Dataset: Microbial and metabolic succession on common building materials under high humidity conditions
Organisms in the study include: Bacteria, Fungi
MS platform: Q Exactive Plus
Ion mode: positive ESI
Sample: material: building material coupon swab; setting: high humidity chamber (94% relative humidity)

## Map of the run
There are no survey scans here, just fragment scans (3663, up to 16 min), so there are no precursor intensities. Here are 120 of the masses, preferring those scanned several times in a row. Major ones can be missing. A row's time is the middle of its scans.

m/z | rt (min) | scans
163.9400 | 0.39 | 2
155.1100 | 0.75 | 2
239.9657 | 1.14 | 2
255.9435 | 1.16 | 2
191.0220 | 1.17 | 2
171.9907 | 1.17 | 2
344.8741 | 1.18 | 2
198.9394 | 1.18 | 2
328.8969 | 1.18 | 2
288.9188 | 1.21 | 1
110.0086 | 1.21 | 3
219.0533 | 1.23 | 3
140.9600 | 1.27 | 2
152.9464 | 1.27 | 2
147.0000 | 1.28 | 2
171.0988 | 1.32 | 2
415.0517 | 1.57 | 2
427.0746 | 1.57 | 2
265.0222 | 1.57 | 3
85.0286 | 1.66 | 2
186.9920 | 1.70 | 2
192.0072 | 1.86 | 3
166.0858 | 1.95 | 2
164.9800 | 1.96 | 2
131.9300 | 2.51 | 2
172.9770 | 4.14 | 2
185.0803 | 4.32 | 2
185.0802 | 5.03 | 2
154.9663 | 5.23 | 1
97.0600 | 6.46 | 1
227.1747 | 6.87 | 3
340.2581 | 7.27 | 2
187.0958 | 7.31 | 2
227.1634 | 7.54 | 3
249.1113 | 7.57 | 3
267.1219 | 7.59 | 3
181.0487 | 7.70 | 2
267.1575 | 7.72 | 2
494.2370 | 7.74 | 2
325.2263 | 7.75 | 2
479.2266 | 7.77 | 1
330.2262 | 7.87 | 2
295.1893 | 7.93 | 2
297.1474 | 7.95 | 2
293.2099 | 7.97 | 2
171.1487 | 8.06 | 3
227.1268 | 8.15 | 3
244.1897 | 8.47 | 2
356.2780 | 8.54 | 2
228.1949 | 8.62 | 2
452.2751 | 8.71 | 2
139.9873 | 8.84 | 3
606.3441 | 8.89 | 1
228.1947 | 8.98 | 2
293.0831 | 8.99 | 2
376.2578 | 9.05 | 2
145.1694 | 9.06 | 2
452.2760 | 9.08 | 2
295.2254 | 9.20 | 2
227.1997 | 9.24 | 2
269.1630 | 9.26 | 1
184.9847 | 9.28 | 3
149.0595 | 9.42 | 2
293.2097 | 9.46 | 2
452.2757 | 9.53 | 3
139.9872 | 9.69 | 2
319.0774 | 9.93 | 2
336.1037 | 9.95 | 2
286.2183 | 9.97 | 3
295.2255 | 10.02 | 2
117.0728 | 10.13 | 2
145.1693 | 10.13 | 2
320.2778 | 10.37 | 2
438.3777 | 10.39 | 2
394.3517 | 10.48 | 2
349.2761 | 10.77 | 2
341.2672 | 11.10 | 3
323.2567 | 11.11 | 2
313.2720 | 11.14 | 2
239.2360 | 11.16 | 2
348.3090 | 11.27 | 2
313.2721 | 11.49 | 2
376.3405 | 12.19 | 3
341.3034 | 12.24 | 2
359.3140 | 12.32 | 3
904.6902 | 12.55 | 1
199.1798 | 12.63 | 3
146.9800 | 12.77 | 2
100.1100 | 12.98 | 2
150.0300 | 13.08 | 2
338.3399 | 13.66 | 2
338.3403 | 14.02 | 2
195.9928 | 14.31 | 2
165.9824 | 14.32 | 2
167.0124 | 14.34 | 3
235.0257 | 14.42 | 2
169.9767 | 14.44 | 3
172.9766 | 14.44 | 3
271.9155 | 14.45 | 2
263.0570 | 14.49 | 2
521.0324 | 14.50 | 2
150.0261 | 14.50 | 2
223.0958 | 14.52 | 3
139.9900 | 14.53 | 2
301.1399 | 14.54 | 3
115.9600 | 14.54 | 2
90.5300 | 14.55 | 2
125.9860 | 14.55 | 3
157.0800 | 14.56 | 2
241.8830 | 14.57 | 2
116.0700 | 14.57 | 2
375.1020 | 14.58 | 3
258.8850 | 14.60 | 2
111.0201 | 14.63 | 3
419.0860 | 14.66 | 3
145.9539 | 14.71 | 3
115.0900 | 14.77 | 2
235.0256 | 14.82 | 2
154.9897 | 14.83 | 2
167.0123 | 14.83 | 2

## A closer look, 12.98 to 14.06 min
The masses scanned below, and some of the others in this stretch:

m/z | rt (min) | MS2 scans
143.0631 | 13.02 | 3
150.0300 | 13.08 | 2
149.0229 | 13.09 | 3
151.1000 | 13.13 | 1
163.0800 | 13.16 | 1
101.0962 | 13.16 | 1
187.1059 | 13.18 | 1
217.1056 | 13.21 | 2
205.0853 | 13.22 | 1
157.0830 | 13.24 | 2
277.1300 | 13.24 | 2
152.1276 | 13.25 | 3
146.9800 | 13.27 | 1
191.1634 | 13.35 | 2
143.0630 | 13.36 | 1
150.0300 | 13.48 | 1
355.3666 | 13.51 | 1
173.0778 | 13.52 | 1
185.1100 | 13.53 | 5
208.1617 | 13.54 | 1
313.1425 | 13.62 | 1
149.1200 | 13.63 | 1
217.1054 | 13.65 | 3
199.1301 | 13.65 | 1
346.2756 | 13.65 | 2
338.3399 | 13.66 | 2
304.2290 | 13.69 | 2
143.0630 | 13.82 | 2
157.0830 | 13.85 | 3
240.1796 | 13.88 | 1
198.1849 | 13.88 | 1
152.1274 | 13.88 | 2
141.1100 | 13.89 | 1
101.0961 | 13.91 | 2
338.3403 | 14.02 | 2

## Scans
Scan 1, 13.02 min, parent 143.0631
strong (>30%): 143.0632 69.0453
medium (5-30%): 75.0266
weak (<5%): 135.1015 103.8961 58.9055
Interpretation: C6H11N2S+; most likely C6H10N2S as [M+H]+. No structure assigned.
Structure candidates for C6H10N2S [M+H]+, most likely first:
2-pyrazol-1-ylpropane-2-thiol, CC(C)(S)n1cccn1: 0.15
2-imidazol-1-ylpropane-2-thiol, CC(C)(S)n1ccnc1: 0.04
1-imidazol-1-ylpropane-1-thiol, CCC(S)n1ccnc1: 0.04
3-imidazol-1-ylpropane-1-thiol, SCCCn1ccnc1: 0.03
none of these: 0.74
Peak formulas, by exact mass:
143.0632: C6H11N2S+ (precursor)
75.0266: C3H7S+ (C3H4N2 lost)
69.0453: C3H5N2+ (C3H6S lost)

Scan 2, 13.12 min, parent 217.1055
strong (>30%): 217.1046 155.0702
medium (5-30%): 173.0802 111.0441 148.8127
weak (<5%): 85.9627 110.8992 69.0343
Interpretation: Low-mass fragments fit 155.0702 C8H11O3+, 111.0441 C6H7O2+. Tentative formulas, best first: C10H17O5+, score 0.36. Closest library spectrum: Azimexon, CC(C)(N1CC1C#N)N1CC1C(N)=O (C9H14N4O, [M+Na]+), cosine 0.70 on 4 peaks; too weak to name it.

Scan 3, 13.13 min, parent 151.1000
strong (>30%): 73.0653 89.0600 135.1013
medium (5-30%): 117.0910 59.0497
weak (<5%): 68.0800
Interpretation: Unassigned.

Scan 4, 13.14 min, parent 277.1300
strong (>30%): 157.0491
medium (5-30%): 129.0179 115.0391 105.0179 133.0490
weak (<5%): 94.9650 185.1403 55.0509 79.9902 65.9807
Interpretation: Low-mass fragments fit 115.0391 C5H7O3+. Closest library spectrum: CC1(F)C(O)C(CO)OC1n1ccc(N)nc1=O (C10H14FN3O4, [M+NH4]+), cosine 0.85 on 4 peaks; too weak to name it.

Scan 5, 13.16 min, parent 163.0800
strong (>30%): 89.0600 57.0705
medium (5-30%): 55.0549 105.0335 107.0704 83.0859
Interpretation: Low-mass fragments fit 89.0600 C4H9O2+, 83.0859 C6H11+, 57.0705 C4H9+, 55.0549 C4H7+.

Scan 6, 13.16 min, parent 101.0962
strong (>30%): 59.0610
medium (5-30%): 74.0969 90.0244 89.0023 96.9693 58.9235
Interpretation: Low-mass fragments fit 59.0610 C2H7N2+.

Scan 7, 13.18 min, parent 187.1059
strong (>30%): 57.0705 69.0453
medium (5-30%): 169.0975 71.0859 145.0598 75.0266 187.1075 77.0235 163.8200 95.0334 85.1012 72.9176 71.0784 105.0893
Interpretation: C8H15N2O3+; most likely C8H14N2O3 as [M+H]+. No structure assigned.
Peak formulas, by exact mass:
187.1075: C8H15N2O3+ (precursor)
169.0975: C8H13N2O2+ (H2O lost)
145.0598: C5H9N2O3+ (C3H6 lost)
85.1012: C6H13+ (C2H2N2O3 lost)
77.0235: C2H5O3+ (C6H10N2 lost)
71.0859: C5H11+ (C3H4N2O3 lost)
69.0453: C3H5N2+ (C5H10O3 lost)
57.0705: C4H9+ (C4H6N2O3 lost)

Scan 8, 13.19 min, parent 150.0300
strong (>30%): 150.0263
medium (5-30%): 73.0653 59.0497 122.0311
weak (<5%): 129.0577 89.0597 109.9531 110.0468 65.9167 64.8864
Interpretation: Low-mass fragments fit 89.0597 C4H9O2+, 73.0653 C4H9O+, 59.0497 C3H7O+.

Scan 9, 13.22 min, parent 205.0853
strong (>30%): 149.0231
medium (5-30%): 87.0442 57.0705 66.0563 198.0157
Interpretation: Composition C12H13O3+; not identified further.
Peak formulas, by exact mass:
149.0231: C8H5O3+ (C4H8 lost)
87.0442: C4H7O2+ (C8H6O lost)
57.0705: C4H9+ (C8H4O3 lost)

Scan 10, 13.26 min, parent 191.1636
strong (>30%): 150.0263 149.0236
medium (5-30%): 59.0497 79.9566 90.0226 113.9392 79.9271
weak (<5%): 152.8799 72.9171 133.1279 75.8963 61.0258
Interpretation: Best ion formula, uncertain: C10H23O3+. This spectrum alone may not be enough to confirm it. Some main peaks are unassigned, so the spectrum may be mixed.

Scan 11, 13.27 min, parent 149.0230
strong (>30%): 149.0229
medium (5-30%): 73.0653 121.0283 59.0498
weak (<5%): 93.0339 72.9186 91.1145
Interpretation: Composition C8H5O3+; not identified further.

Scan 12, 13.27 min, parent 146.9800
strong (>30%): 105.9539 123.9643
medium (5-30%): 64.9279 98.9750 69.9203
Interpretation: Reads as inorganic or metal-containing ion.

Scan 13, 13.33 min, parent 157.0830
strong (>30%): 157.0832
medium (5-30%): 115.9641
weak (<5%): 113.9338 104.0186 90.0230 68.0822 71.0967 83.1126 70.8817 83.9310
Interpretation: Composition C6H14NaO3+; not identified further. Another ion of the same compound would help confirm this.

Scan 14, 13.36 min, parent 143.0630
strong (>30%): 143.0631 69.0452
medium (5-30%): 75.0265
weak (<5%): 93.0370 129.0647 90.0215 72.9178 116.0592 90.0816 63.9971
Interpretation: C6H11N2S+; most likely C6H10N2S as [M+H]+. No structure assigned. A better scan would help confirm this.
Structure candidates for C6H10N2S [M+H]+, most likely first:
1-imidazol-1-ylpropane-2-thiol, CC(S)Cn1ccnc1: 0.12
3-imidazol-1-ylpropane-1-thiol, SCCCn1ccnc1: 0.07
2-pyrazol-1-ylpropane-2-thiol, CC(C)(S)n1cccn1: 0.05
none of these: 0.76
Peak formulas, by exact mass:
143.0631: C6H11N2S+ (precursor)
75.0265: C3H7S+ (C3H4N2 lost)
69.0452: C3H5N2+ (C3H6S lost)

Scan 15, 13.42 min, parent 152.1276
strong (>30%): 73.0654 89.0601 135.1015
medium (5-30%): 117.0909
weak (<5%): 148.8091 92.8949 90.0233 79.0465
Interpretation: [M+NH4]+ of C6H14O3, probably 2-(2-Ethoxyethoxy)ethanol, CCOCCOCCO.
Structure candidates for C6H14O3 [M+NH4]+, most likely first:
2-(2-Ethoxyethoxy)ethanol, CCOCCOCCO: 0.80
none of these: 0.20
Peak formulas, by exact mass:
135.1015: C6H15O3+ (NH3 lost)
117.0909: C6H13O2+ (H2O + NH3 lost)
89.0601: C4H9O2+
73.0654: C4H9O+

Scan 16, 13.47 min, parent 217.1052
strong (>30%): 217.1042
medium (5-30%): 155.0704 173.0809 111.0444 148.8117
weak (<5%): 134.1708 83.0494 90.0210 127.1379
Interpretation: Low-mass fragments fit 155.0704 C8H11O3+. Tentative formulas, best first: C10H17O5+, score 0.31.

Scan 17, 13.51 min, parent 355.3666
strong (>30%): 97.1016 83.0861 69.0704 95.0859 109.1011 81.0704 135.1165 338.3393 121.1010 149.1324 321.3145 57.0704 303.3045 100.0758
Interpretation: Tentatively the lipid FA 22:1 amide (C22H43NO, [M+NH4]+).
Peak formulas, by exact mass:
149.1324: C11H17+
135.1165: C10H15+
121.1010: C9H13+
109.1011: C8H13+
100.0758: C5H10NO+
97.1016: C7H13+
95.0859: C7H11+
83.0861: C6H11+
81.0704: C6H9+
69.0704: C5H9+
57.0704: C4H9+

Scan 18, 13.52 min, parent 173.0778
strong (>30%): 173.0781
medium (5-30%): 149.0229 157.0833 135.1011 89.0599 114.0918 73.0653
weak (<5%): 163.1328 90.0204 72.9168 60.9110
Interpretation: Low-mass fragments fit 89.0599 C4H9O2+, 73.0653 C4H9O+.

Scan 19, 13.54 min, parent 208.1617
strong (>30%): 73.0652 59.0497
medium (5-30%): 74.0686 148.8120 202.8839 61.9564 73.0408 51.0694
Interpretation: No confident match or formula.

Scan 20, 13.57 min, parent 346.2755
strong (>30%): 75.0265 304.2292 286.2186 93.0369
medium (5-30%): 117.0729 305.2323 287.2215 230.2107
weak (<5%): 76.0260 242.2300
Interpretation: Losses from the precursor: C3H6 to 304.2292. Tentative formulas, best first: C19H40NO2S+, score 0.11.

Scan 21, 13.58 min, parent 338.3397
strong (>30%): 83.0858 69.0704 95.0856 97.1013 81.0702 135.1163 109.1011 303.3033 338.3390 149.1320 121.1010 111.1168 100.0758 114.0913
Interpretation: FA 22:1 amide, C22H43NO, [M+H]+ (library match).
Peak formulas, by exact mass:
338.3390: C22H44NO+ (precursor)
303.3033: C22H39+ (H2O + NH3 lost)
149.1320: C11H17+
135.1163: C10H15+
121.1010: C9H13+
114.0913: C6H12NO+
111.1168: C8H15+
109.1011: C8H13+
100.0758: C5H10NO+
97.1013: C7H13+
95.0856: C7H11+
83.0858: C6H11+
81.0702: C6H9+
69.0704: C5H9+

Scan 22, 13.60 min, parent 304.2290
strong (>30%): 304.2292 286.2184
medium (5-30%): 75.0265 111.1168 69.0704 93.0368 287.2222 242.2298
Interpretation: Losses from the precursor: H2O to 286.2184. Tentative formulas, best first: C16H34NO2S+, score 0.58. If right, neutral C16H33NO2S, [M+H]+. If C16H34NO2S+: fragment formulas: 286.2184 C16H32NOS+, 111.1168 C8H15+, 93.0368 C3H9OS+, 75.0265 C3H7S+, 69.0704 C5H9+.

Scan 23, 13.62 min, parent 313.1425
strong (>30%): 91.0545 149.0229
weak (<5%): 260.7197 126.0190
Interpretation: Benzyl butyl phthalate, CCCCOC(=O)c1ccccc1C(=O)OCc1ccccc1 or a close isomer (C19H20O4, [M+H]+). Likely class: Benzene and substituted derivatives.
Peak formulas, by exact mass:
149.0229: C8H5O3+ (C11H16O lost)
91.0545: C7H7+

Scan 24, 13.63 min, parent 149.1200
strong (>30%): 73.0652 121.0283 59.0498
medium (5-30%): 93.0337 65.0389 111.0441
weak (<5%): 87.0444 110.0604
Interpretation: Unassigned.

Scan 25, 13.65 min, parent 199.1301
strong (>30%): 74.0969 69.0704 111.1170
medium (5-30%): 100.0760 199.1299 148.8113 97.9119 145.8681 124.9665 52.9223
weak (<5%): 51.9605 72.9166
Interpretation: Unassigned.

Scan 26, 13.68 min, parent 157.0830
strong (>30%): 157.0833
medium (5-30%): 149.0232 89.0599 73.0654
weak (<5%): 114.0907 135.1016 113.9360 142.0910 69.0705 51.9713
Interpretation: Composition C6H14NaO3+; not identified further. Another ion of the same compound would help confirm this.

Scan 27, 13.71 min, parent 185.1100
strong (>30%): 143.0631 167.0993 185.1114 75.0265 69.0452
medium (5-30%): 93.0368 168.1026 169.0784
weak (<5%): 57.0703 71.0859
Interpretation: Losses from the precursor: H2O to 167.0993, C3H6 to 143.0631. Low-mass fragments fit 69.0452 C3H5N2+.

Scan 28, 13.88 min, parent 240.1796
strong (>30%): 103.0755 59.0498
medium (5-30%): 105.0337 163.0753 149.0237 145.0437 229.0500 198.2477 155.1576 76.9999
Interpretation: Best structure, with high confidence: Tetraglyme, COCCOCCOCCOCCOC (C10H22O5, [M+NH4]+). Likely class: Organooxygen compounds.
Structure candidates for C10H22O5 [M+NH4]+, most likely first:
Tetraglyme, COCCOCCOCCOCCOC: 0.95
none of these: 0.05
Peak formulas, by exact mass:
103.0755: C5H11O2+
59.0498: C3H7O+

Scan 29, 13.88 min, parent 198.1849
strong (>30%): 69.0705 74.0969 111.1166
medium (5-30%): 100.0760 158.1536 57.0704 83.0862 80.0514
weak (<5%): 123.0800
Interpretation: Composition C12H24NO+; not identified further.
Peak formulas, by exact mass:
158.1536: C9H20NO+ (C3H4 lost)
111.1166: C8H15+ (C4H9NO lost)
100.0760: C5H10NO+ (C7H14 lost)
83.0862: C6H11+ (C6H13NO lost)
74.0969: C4H12N+ (C8H12O lost)
69.0705: C5H9+ (C7H15NO lost)
57.0704: C4H9+ (C8H15NO lost)

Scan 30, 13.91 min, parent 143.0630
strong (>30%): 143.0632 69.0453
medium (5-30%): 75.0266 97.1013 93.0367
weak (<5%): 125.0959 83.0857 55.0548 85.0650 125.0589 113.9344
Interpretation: C6H11N2S+; most likely C6H10N2S as [M+H]+. No structure assigned. A better scan would help confirm this.
Structure candidates for C6H10N2S [M+H]+, most likely first:
3-imidazol-1-ylpropane-1-thiol, SCCCn1ccnc1: 0.43
1-imidazol-1-ylpropane-2-thiol, CC(S)Cn1ccnc1: 0.03
none of these: 0.54
Peak formulas, by exact mass:
143.0632: C6H11N2S+ (precursor)
83.0857: C6H11+ (N2S lost)
75.0266: C3H7S+ (C3H4N2 lost)
69.0453: C3H5N2+ (C3H6S lost)
55.0548: C4H7+ (C2H4N2S lost)

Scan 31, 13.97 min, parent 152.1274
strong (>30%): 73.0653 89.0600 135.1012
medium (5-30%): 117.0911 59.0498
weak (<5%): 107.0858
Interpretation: [M+NH4]+ of C6H14O3, probably 2-(2-Ethoxyethoxy)ethanol, CCOCCOCCO. Likely class: Organooxygen compounds.
Structure candidates for C6H14O3 [M+NH4]+, most likely first:
2-(2-Ethoxyethoxy)ethanol, CCOCCOCCO: 0.80
none of these: 0.20
Peak formulas, by exact mass:
135.1012: C6H15O3+ (NH3 lost)
117.0911: C6H13O2+ (H2O + NH3 lost)
89.0600: C4H9O2+
73.0653: C4H9O+
59.0498: C3H7O+

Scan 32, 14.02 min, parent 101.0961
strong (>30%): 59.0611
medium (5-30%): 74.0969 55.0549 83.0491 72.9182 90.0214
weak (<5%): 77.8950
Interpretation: Best ion formula, uncertain: C6H13O+. A better scan would help confirm this. Some main peaks are unassigned, so the spectrum may be mixed.

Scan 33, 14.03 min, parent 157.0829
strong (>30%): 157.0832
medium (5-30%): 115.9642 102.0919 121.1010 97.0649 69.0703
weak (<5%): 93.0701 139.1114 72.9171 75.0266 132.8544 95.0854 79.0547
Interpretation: Best ion formula, uncertain: C6H14NaO3+. Another ion of the same compound would help confirm this.

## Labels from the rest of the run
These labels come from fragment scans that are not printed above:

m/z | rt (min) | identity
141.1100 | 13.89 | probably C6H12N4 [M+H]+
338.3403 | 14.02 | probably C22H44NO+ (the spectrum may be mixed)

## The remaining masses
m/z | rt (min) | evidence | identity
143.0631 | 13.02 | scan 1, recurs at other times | probably C6H10N2S [M+H]+ (perhaps background, or a peak's tail)
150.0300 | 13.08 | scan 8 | unknown
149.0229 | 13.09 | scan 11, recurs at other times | probably C8H5O3+ (perhaps background, or a peak's tail)
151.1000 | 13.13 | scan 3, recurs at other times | unknown (perhaps background, or a peak's tail)
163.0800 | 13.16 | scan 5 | unknown
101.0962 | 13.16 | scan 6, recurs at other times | unknown (perhaps background, or a peak's tail)
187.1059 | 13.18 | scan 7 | probably C8H14N2O3 [M+H]+
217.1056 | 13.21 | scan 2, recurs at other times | unknown (perhaps background, or a peak's tail)
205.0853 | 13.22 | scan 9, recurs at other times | C12H13O3+ (perhaps background, or a peak's tail)
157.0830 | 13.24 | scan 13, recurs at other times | probably C6H14NaO3+ (perhaps background, or a peak's tail)
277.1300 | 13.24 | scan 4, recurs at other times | unknown (perhaps background, or a peak's tail)
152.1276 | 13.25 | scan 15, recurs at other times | likely 2-(2-Ethoxyethoxy)ethanol, C6H14O3 [M+NH4]+, usually a lab contaminant (perhaps background, or a peak's tail)
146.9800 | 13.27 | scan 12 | probably an inorganic or metal-containing ion
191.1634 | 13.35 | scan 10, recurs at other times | tentatively C10H23O3+ (the spectrum may be mixed) (perhaps background, or a peak's tail)
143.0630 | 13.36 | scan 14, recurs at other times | probably C6H10N2S [M+H]+ (perhaps background, or a peak's tail)
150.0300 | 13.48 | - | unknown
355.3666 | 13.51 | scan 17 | tentatively FA 22:1 amide, C22H43NO [M+NH4]+, usually a lab contaminant
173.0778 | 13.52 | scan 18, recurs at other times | unknown (perhaps background, or a peak's tail)
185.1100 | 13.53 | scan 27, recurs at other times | unknown (perhaps background, or a peak's tail)
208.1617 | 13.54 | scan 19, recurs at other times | unknown (perhaps background, or a peak's tail)
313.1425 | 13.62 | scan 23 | Benzyl butyl phthalate or an isomer, C19H20O4 [M+H]+, usually a lab contaminant
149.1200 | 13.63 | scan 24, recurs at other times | unknown (perhaps background, or a peak's tail)
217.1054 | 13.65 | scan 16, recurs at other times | unknown (perhaps background, or a peak's tail)
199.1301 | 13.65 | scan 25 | unknown
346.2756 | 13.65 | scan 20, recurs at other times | unknown (perhaps background, or a peak's tail)
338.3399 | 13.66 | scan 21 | putatively FA 22:1 amide, C22H43NO [M+H]+, usually a lab contaminant
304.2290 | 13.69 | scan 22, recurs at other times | unknown (perhaps background, or a peak's tail)
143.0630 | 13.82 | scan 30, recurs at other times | probably C6H10N2S [M+H]+ (perhaps background, or a peak's tail)
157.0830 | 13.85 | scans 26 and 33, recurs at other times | probably C6H14NaO3+ (perhaps background, or a peak's tail)
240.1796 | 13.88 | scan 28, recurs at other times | Tetraglyme, C10H22O5 [M+NH4]+, usually a lab contaminant (perhaps background, or a peak's tail)
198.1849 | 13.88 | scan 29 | C12H24NO+
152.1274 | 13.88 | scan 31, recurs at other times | likely 2-(2-Ethoxyethoxy)ethanol, C6H14O3 [M+NH4]+, usually a lab contaminant (perhaps background, or a peak's tail)
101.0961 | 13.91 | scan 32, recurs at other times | tentatively C6H13O+ (the spectrum may be mixed) (perhaps background, or a peak's tail)